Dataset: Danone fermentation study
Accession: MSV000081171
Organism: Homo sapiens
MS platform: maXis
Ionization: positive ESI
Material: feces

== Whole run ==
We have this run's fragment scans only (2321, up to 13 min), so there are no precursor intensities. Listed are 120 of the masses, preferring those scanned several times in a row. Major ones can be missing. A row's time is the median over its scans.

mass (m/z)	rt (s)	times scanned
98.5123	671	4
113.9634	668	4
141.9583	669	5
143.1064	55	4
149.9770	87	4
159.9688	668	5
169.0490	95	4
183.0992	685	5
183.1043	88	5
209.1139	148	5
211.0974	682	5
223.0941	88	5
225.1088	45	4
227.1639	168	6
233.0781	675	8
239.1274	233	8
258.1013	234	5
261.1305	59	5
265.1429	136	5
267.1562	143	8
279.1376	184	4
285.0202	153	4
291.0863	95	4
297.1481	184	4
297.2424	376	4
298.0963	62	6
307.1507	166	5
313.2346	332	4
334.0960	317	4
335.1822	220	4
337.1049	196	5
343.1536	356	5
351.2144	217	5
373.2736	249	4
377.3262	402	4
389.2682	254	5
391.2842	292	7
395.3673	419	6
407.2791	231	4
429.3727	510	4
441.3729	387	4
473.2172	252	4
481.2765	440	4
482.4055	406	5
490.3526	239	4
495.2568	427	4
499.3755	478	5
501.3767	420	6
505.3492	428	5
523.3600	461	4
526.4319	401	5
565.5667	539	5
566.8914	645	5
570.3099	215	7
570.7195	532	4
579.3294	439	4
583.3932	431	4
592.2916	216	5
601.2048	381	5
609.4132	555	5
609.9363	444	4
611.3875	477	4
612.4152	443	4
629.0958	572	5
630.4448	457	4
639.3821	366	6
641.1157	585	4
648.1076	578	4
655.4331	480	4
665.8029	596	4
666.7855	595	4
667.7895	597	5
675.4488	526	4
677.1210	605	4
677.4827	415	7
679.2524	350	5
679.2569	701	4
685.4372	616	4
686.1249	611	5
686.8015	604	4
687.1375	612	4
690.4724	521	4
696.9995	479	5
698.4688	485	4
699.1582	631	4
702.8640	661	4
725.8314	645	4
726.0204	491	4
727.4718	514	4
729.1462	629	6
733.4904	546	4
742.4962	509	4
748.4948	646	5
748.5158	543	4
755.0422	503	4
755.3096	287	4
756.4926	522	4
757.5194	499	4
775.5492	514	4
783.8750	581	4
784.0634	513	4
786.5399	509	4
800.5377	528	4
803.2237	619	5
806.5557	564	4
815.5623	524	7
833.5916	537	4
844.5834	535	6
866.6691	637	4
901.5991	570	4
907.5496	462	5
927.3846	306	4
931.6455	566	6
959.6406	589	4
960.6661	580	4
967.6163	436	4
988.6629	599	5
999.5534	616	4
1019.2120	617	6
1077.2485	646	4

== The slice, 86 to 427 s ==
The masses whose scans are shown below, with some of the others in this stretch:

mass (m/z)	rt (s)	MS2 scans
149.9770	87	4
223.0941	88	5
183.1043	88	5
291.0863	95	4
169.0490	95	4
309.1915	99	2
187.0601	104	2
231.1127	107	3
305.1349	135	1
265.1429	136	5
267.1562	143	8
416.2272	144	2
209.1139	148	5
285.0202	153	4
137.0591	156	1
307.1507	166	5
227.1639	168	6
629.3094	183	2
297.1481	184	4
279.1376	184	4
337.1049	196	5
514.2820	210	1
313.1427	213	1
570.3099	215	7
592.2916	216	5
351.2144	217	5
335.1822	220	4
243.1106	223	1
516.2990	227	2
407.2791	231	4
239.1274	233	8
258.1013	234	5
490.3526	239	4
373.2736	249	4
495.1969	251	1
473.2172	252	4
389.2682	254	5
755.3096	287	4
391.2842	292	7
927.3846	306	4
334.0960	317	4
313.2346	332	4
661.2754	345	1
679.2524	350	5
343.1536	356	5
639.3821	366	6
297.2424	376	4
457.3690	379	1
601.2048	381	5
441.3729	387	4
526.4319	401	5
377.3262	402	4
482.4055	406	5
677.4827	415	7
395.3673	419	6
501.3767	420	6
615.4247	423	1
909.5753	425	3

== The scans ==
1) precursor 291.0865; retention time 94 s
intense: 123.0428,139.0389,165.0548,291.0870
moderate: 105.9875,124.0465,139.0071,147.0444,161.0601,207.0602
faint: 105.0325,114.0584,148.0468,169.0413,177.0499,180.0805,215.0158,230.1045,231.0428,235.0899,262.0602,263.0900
Tentatively epicatechin, Oc1cc(O)c2c(c1)OC(c1ccc(O)c(O)c1)C(O)C2 (C15H14O6, [M+H]+). This scan alone may not settle the call.
Chance of each structure for C15H14O6 [M+H]+: epicatechin, Oc1cc(O)c2c(c1)OC(c1ccc(O)c(O)c1)C(O)C2 (0.54) | 2-(2,3-dihydroxyphenyl)-3,4-dihydro-2H-chromene-3,5,7-triol, Oc1cc(O)c2c(c1)OC(c1cccc(O)c1O)C(O)C2 (0.06) | 3`,4,4`,5,7-Pentahydroxyflavan, Oc1cc(O)c2c(c1)OC(c1ccc(O)c(O)c1)CC2O (0.04) | none of these (0.36)
Annotated peaks: m/z 291.0870 C15H15O6+ (precursor) | m/z 263.0900 C14H15O5+ (CO lost) | m/z 165.0548 C9H9O3+ (C6H6O3 lost) | m/z 161.0601 C10H9O2+ (C5H6O4 lost) | m/z 147.0444 C9H7O2+ (C6H8O4 lost) | m/z 139.0389 C7H7O3+ (C8H8O3 lost) | m/z 105.0325 C7H5O+ (C8H10O5 lost)

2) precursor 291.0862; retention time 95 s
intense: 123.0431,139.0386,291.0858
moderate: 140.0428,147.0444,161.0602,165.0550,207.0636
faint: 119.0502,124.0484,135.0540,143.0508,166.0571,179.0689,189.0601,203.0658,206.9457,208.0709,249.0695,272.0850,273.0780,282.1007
Tentatively epicatechin, Oc1cc(O)c2c(c1)OC(c1ccc(O)c(O)c1)C(O)C2 or a related isomer (C15H14O6, [M+H]+). This scan alone may not settle the call.
Chance of each structure for C15H14O6 [M+H]+: epicatechin, Oc1cc(O)c2c(c1)OC(c1ccc(O)c(O)c1)C(O)C2 (0.32) | 2-(2,3-dihydroxyphenyl)-3,4-dihydro-2H-chromene-3,5,7-triol, Oc1cc(O)c2c(c1)OC(c1cccc(O)c1O)C(O)C2 (0.09) | 2-(3,4-dihydroxyphenyl)-3,4-dihydro-2H-chromene-3,6,7-triol, Oc1ccc(C2Oc3cc(O)c(O)cc3CC2O)cc1O (0.03) | none of these (0.56)
Annotated peaks: m/z 291.0858 C15H15O6+ (precursor) | m/z 165.0550 C9H9O3+ (C6H6O3 lost) | m/z 161.0602 C10H9O2+ (C5H6O4 lost) | m/z 147.0444 C9H7O2+ (C6H8O4 lost) | m/z 139.0386 C7H7O3+ (C8H8O3 lost) | m/z 123.0431 C7H7O2+ (C8H8O4 lost)

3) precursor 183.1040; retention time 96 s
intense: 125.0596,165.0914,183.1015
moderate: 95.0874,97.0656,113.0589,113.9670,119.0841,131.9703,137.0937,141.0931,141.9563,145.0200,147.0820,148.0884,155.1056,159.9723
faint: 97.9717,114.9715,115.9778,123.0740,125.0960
Neutral losses: 2 H2O to 147.0820, C2H2O to 141.0931.

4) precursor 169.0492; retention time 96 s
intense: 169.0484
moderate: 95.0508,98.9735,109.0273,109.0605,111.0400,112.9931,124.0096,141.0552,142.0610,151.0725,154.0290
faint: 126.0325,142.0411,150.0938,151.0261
C8H9O4+; most likely C8H8O4 as [M+H]+. No structure assigned.

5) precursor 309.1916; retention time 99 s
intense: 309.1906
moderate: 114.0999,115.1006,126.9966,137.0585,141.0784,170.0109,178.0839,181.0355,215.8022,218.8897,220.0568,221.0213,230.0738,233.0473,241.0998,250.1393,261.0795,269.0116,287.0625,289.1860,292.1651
Neutral losses: NH3 to 292.1651, HF to 289.1860.

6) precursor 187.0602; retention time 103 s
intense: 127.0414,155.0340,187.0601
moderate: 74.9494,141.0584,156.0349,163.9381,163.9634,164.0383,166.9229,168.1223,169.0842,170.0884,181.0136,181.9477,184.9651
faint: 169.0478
C8H11O5+; most likely C8H10O5 as [M+H]+. No structure assigned. This scan alone may not settle the call.
Chance of each structure for C8H10O5 [M+H]+: 5,6-dimethoxybenzene-1,2,4-triol, COc1c(O)cc(O)c(O)c1OC (0.07) | 3,6-dimethoxybenzene-1,2,4-triol, COc1cc(O)c(OC)c(O)c1O (in silico) (0.07) | 2,4-dimethoxybenzene-1,3,5-triol, COc1c(O)cc(O)c(OC)c1O (0.04) | 4R-Talactone B, COC(=O)CC1=C(O)C(=O)OC1C (0.04) | none of these (0.78)
Annotated peaks: m/z 187.0601 C8H11O5+ (precursor) | m/z 155.0340 C7H7O4+ (CH4O lost)

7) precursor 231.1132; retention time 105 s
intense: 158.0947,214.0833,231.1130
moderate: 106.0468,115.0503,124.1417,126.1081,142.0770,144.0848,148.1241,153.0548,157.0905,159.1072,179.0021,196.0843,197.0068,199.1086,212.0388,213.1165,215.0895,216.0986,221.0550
Best ion formula, uncertain: C13H15N2O2+. Much of the strong signal is not assigned to this ion.

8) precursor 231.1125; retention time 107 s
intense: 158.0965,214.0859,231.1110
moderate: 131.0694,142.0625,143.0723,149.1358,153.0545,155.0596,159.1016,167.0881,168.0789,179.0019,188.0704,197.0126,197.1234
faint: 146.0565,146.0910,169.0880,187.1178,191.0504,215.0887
C13H15N2O2+; most likely C13H14N2O2 as [M+H]+. No structure assigned.
Chance of each structure for C13H14N2O2 [M+H]+: Tetrahydroharman-3-carboxylic acid, CC1NC(C(=O)O)Cc2c1[nH]c1ccccc21 (0.20) | none of these (0.80)
Annotated peaks: m/z 231.1110 C13H15N2O2+ (precursor) | m/z 214.0859 C13H12NO2+ (NH3 lost) | m/z 188.0704 C11H10NO2+ (C2H5N lost) | m/z 158.0965 C11H12N+ (C2H3NO2 lost) | m/z 155.0596 C10H7N2+ (C3H8O2 lost) | m/z 143.0723 C10H9N+•

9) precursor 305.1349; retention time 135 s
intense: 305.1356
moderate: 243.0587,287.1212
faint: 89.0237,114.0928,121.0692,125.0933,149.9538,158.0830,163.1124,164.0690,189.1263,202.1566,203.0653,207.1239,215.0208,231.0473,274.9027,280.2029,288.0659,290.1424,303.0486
Best ion formula, uncertain: C15H22NaO5+. Another ion of the same compound would help confirm this.

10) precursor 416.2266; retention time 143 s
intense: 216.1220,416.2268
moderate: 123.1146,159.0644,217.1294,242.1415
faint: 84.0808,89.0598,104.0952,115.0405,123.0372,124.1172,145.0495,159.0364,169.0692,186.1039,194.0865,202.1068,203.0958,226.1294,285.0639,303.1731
C20H34NO8+; most likely C20H33NO8 as [M+H]+. No structure assigned.
Chance of each structure for C20H33NO8 [M+H]+: COC(=O)CCC(=O)OCCN1C(C)(C)CC(OC(=O)CCC(=O)O)CC1(C)C (in silico) (0.17) | none of these (0.83)
Annotated peaks: m/z 416.2268 C20H34NO8+ (precursor) | m/z 216.1220 C10H18NO4+ | m/z 202.1068 C9H16NO4+ | m/z 159.0644 C7H11O4+ | m/z 145.0495 C6H9O4+ | m/z 89.0598 C4H9O2+ | m/z 84.0808 C5H10N+

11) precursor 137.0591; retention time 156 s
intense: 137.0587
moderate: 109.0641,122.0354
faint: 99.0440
Best ion formula, uncertain: C8H9O2+.
Annotated peaks: m/z 137.0587 C8H9O2+ (precursor) | m/z 122.0354 C7H6O2+• | m/z 109.0641 C7H9O+ (CO lost) | m/z 99.0440 C5H7O2+ (C3H2 lost)

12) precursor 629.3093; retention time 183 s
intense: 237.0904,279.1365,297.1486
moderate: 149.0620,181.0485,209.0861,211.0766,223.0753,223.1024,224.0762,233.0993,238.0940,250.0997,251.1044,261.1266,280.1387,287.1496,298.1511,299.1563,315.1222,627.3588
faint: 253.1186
The ion is C38H45O8+.
Annotated peaks: m/z 315.1222 C18H19O5+ | m/z 297.1486 C19H21O3+ | m/z 287.1496 C14H23O6+ | m/z 279.1365 C19H19O2+ | m/z 261.1266 C19H17O+ | m/z 237.0904 C16H13O2+ | m/z 223.0753 C15H11O2+ | m/z 181.0485 C9H9O4+

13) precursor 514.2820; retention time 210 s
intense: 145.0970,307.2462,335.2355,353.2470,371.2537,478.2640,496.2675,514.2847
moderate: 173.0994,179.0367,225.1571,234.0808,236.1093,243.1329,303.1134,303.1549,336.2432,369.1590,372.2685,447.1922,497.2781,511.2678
C26H44NO7S+; most likely C26H43NO7S as [M+H]+. No structure assigned.
Chance of each structure for C26H43NO7S [M+H]+: 7-oxo-taurodeoxycholate, CC(CCC(=O)NCCS(=O)(=O)O)C1CCC2C3C(=O)CC4CC(O)CCC4(C)C3CC(O)C12C (0.15) | none of these (0.85)
Annotated peaks: m/z 514.2847 C26H44NO7S+ (precursor) | m/z 497.2781 C26H43NO6S+• | m/z 478.2640 C26H40NO5S+ (2 H2O lost) | m/z 369.1590 C18H27NO5S+• | m/z 353.2470 C24H33O2+ | m/z 336.2432 C24H32O+• | m/z 335.2355 C24H31O+ | m/z 303.1134 C13H21NO5S+• | m/z 236.1093 C13H18NOS+ | m/z 179.0367 C6H11O4S+ | m/z 173.0994 C9H17OS+

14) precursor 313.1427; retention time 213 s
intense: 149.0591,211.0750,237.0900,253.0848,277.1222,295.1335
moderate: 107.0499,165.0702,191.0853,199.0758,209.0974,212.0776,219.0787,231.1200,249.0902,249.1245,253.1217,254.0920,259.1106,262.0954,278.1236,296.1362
The ion is C19H21O4+.
Annotated peaks: m/z 295.1335 C19H19O3+ (H2O lost) | m/z 277.1222 C19H17O2+ (2 H2O lost) | m/z 259.1106 C19H15O+ (3 H2O lost) | m/z 254.0920 C16H14O3+• | m/z 253.1217 C17H17O2+ (C2H4O2 lost) | m/z 253.0848 C16H13O3+ (C3H8O lost) | m/z 249.0902 C17H13O2+ | m/z 237.0900 C16H13O2+ (C3H8O2 lost) | m/z 211.0750 C14H11O2+ (C5H10O2 lost) | m/z 199.0758 C13H11O2+ (C6H10O2 lost) | m/z 191.0853 C15H11+ (C4H10O4 lost) | m/z 165.0702 C13H9+ (C6H12O4 lost) | m/z 149.0591 C9H9O2+ (C10H12O2 lost) | m/z 107.0499 C7H7O+

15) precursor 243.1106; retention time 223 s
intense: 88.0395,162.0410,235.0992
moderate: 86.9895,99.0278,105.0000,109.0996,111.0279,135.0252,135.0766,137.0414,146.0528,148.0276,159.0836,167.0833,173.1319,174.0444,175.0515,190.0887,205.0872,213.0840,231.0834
Low-mass fragments fit 88.0395 C3H6NO2+.

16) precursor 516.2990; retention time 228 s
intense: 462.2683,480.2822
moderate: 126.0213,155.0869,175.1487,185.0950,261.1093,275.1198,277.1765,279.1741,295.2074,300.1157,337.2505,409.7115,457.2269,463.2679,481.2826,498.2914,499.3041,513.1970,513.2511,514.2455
C26H46NO7S+; most likely C26H45NO7S as [M+H]+. No structure assigned.
Chance of each structure for C26H45NO7S [M+H]+: taurohyocholic acid, CC(CCC(=O)NCCS(=O)(=O)O)C1CCC2C3C(O)C(O)C4CC(O)CCC4(C)C3CCC12C (0.22) | CC(CCC(=O)NCCS(=O)(=O)O)C1CCC2C3(O)CCC4CC(O)CCC4(C)C3CC(O)C12C (0.05) | none of these (0.73)
Annotated peaks: m/z 462.2683 C26H40NO4S+ (3 H2O lost) | m/z 457.2269 C23H37O7S+ (C3H9N lost) | m/z 337.2505 C24H33O+ | m/z 295.2074 C18H31OS+ | m/z 279.1741 C20H23O+ | m/z 185.0950 C13H13O+ | m/z 175.1487 C13H19+ | m/z 126.0213 C2H8NO3S+

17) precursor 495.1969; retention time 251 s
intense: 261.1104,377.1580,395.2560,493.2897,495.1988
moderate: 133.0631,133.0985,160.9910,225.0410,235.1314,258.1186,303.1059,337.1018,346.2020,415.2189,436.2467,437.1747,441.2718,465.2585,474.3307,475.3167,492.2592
Best ion formula, uncertain: C26H32NaO8+. Another ion of the same compound would help confirm this.

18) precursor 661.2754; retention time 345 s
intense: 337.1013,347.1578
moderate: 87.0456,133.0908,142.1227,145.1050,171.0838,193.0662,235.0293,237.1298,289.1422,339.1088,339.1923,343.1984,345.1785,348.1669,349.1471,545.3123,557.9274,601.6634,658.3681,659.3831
C32H40F3N6O4S+ fits the precursor's mass; [M+H]+ of C32H39F3N6O4S. Structure not assigned.
Annotated peaks: m/z 545.3123 C30H40F3N4O2+ (C2N2O2S lost) | m/z 145.1050 C8H17S+ | m/z 142.1227 C8H16NO+

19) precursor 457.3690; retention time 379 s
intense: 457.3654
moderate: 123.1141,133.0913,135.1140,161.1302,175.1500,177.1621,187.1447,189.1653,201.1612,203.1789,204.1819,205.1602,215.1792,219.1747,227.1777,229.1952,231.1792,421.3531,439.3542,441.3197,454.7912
The ion is C30H49O3+.

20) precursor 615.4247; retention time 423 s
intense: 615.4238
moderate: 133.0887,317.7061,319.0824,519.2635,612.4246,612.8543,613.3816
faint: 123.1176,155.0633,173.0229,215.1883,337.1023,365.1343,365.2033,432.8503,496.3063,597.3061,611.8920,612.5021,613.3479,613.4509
Best ion formula, uncertain: C35H60NaO7+. This scan alone may not settle the call.

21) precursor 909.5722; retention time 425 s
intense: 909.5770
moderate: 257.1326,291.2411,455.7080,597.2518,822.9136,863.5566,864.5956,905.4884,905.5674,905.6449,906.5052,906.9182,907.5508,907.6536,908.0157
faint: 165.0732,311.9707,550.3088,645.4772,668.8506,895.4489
Unassigned.

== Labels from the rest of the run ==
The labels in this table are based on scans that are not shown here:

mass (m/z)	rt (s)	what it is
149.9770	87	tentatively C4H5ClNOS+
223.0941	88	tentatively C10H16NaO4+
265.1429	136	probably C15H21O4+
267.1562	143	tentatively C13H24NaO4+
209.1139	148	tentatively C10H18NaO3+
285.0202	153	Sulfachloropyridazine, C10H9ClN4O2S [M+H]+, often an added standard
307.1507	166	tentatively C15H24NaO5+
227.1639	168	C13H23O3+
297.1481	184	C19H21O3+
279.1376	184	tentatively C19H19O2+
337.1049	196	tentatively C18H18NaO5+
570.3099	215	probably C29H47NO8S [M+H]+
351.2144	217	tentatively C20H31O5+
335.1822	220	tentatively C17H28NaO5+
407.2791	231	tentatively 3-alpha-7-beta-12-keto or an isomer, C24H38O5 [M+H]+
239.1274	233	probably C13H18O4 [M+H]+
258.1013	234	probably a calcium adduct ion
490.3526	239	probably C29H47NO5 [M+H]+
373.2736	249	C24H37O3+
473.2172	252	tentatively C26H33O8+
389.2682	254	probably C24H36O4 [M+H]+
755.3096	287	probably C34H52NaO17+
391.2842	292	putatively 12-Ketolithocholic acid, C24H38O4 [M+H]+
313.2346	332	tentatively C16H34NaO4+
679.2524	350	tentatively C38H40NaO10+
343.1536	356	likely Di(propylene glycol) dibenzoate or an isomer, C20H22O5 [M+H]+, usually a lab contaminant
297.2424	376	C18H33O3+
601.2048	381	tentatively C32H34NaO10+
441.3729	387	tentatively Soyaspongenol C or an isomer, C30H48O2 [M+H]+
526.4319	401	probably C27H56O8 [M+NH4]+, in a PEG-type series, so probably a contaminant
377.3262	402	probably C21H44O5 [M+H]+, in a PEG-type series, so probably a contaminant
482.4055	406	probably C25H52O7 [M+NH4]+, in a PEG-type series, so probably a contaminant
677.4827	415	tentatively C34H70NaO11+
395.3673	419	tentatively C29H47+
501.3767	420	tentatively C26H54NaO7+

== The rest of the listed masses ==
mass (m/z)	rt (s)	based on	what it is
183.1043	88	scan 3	unknown
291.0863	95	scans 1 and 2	tentatively epicatechin, C15H14O6 [M+H]+
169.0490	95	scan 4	probably C8H8O4 [M+H]+
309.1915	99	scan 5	unknown
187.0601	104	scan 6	probably C8H10O5 [M+H]+
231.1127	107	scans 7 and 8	probably C13H14N2O2 [M+H]+
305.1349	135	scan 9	tentatively C15H22NaO5+
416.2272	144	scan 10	probably C20H33NO8 [M+H]+
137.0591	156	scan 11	tentatively C8H9O2+
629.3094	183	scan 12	C38H45O8+
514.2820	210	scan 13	probably C26H43NO7S [M+H]+
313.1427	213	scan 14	C19H21O4+
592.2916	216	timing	probably [M+Na]+ of the molecule that gives 570.3099 (C29H47NO8S)
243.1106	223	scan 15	unknown
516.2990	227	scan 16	probably C26H45NO7S [M+H]+
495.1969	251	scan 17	tentatively C26H32NaO8+
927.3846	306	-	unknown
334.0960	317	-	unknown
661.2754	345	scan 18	probably C32H39F3N6O4S [M+H]+
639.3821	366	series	probably a PEG-type polymer or detergent, in a series 44.026 Da apart in neutral mass
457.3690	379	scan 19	probably C30H49O3+
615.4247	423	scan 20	tentatively C35H60NaO7+
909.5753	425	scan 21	unknown

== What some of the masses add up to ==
- At 215 s, 2 masses probably come from one molecule, C29H47NO8S: 570.3099 [M+H]+ and 592.2916 [M+Na]+.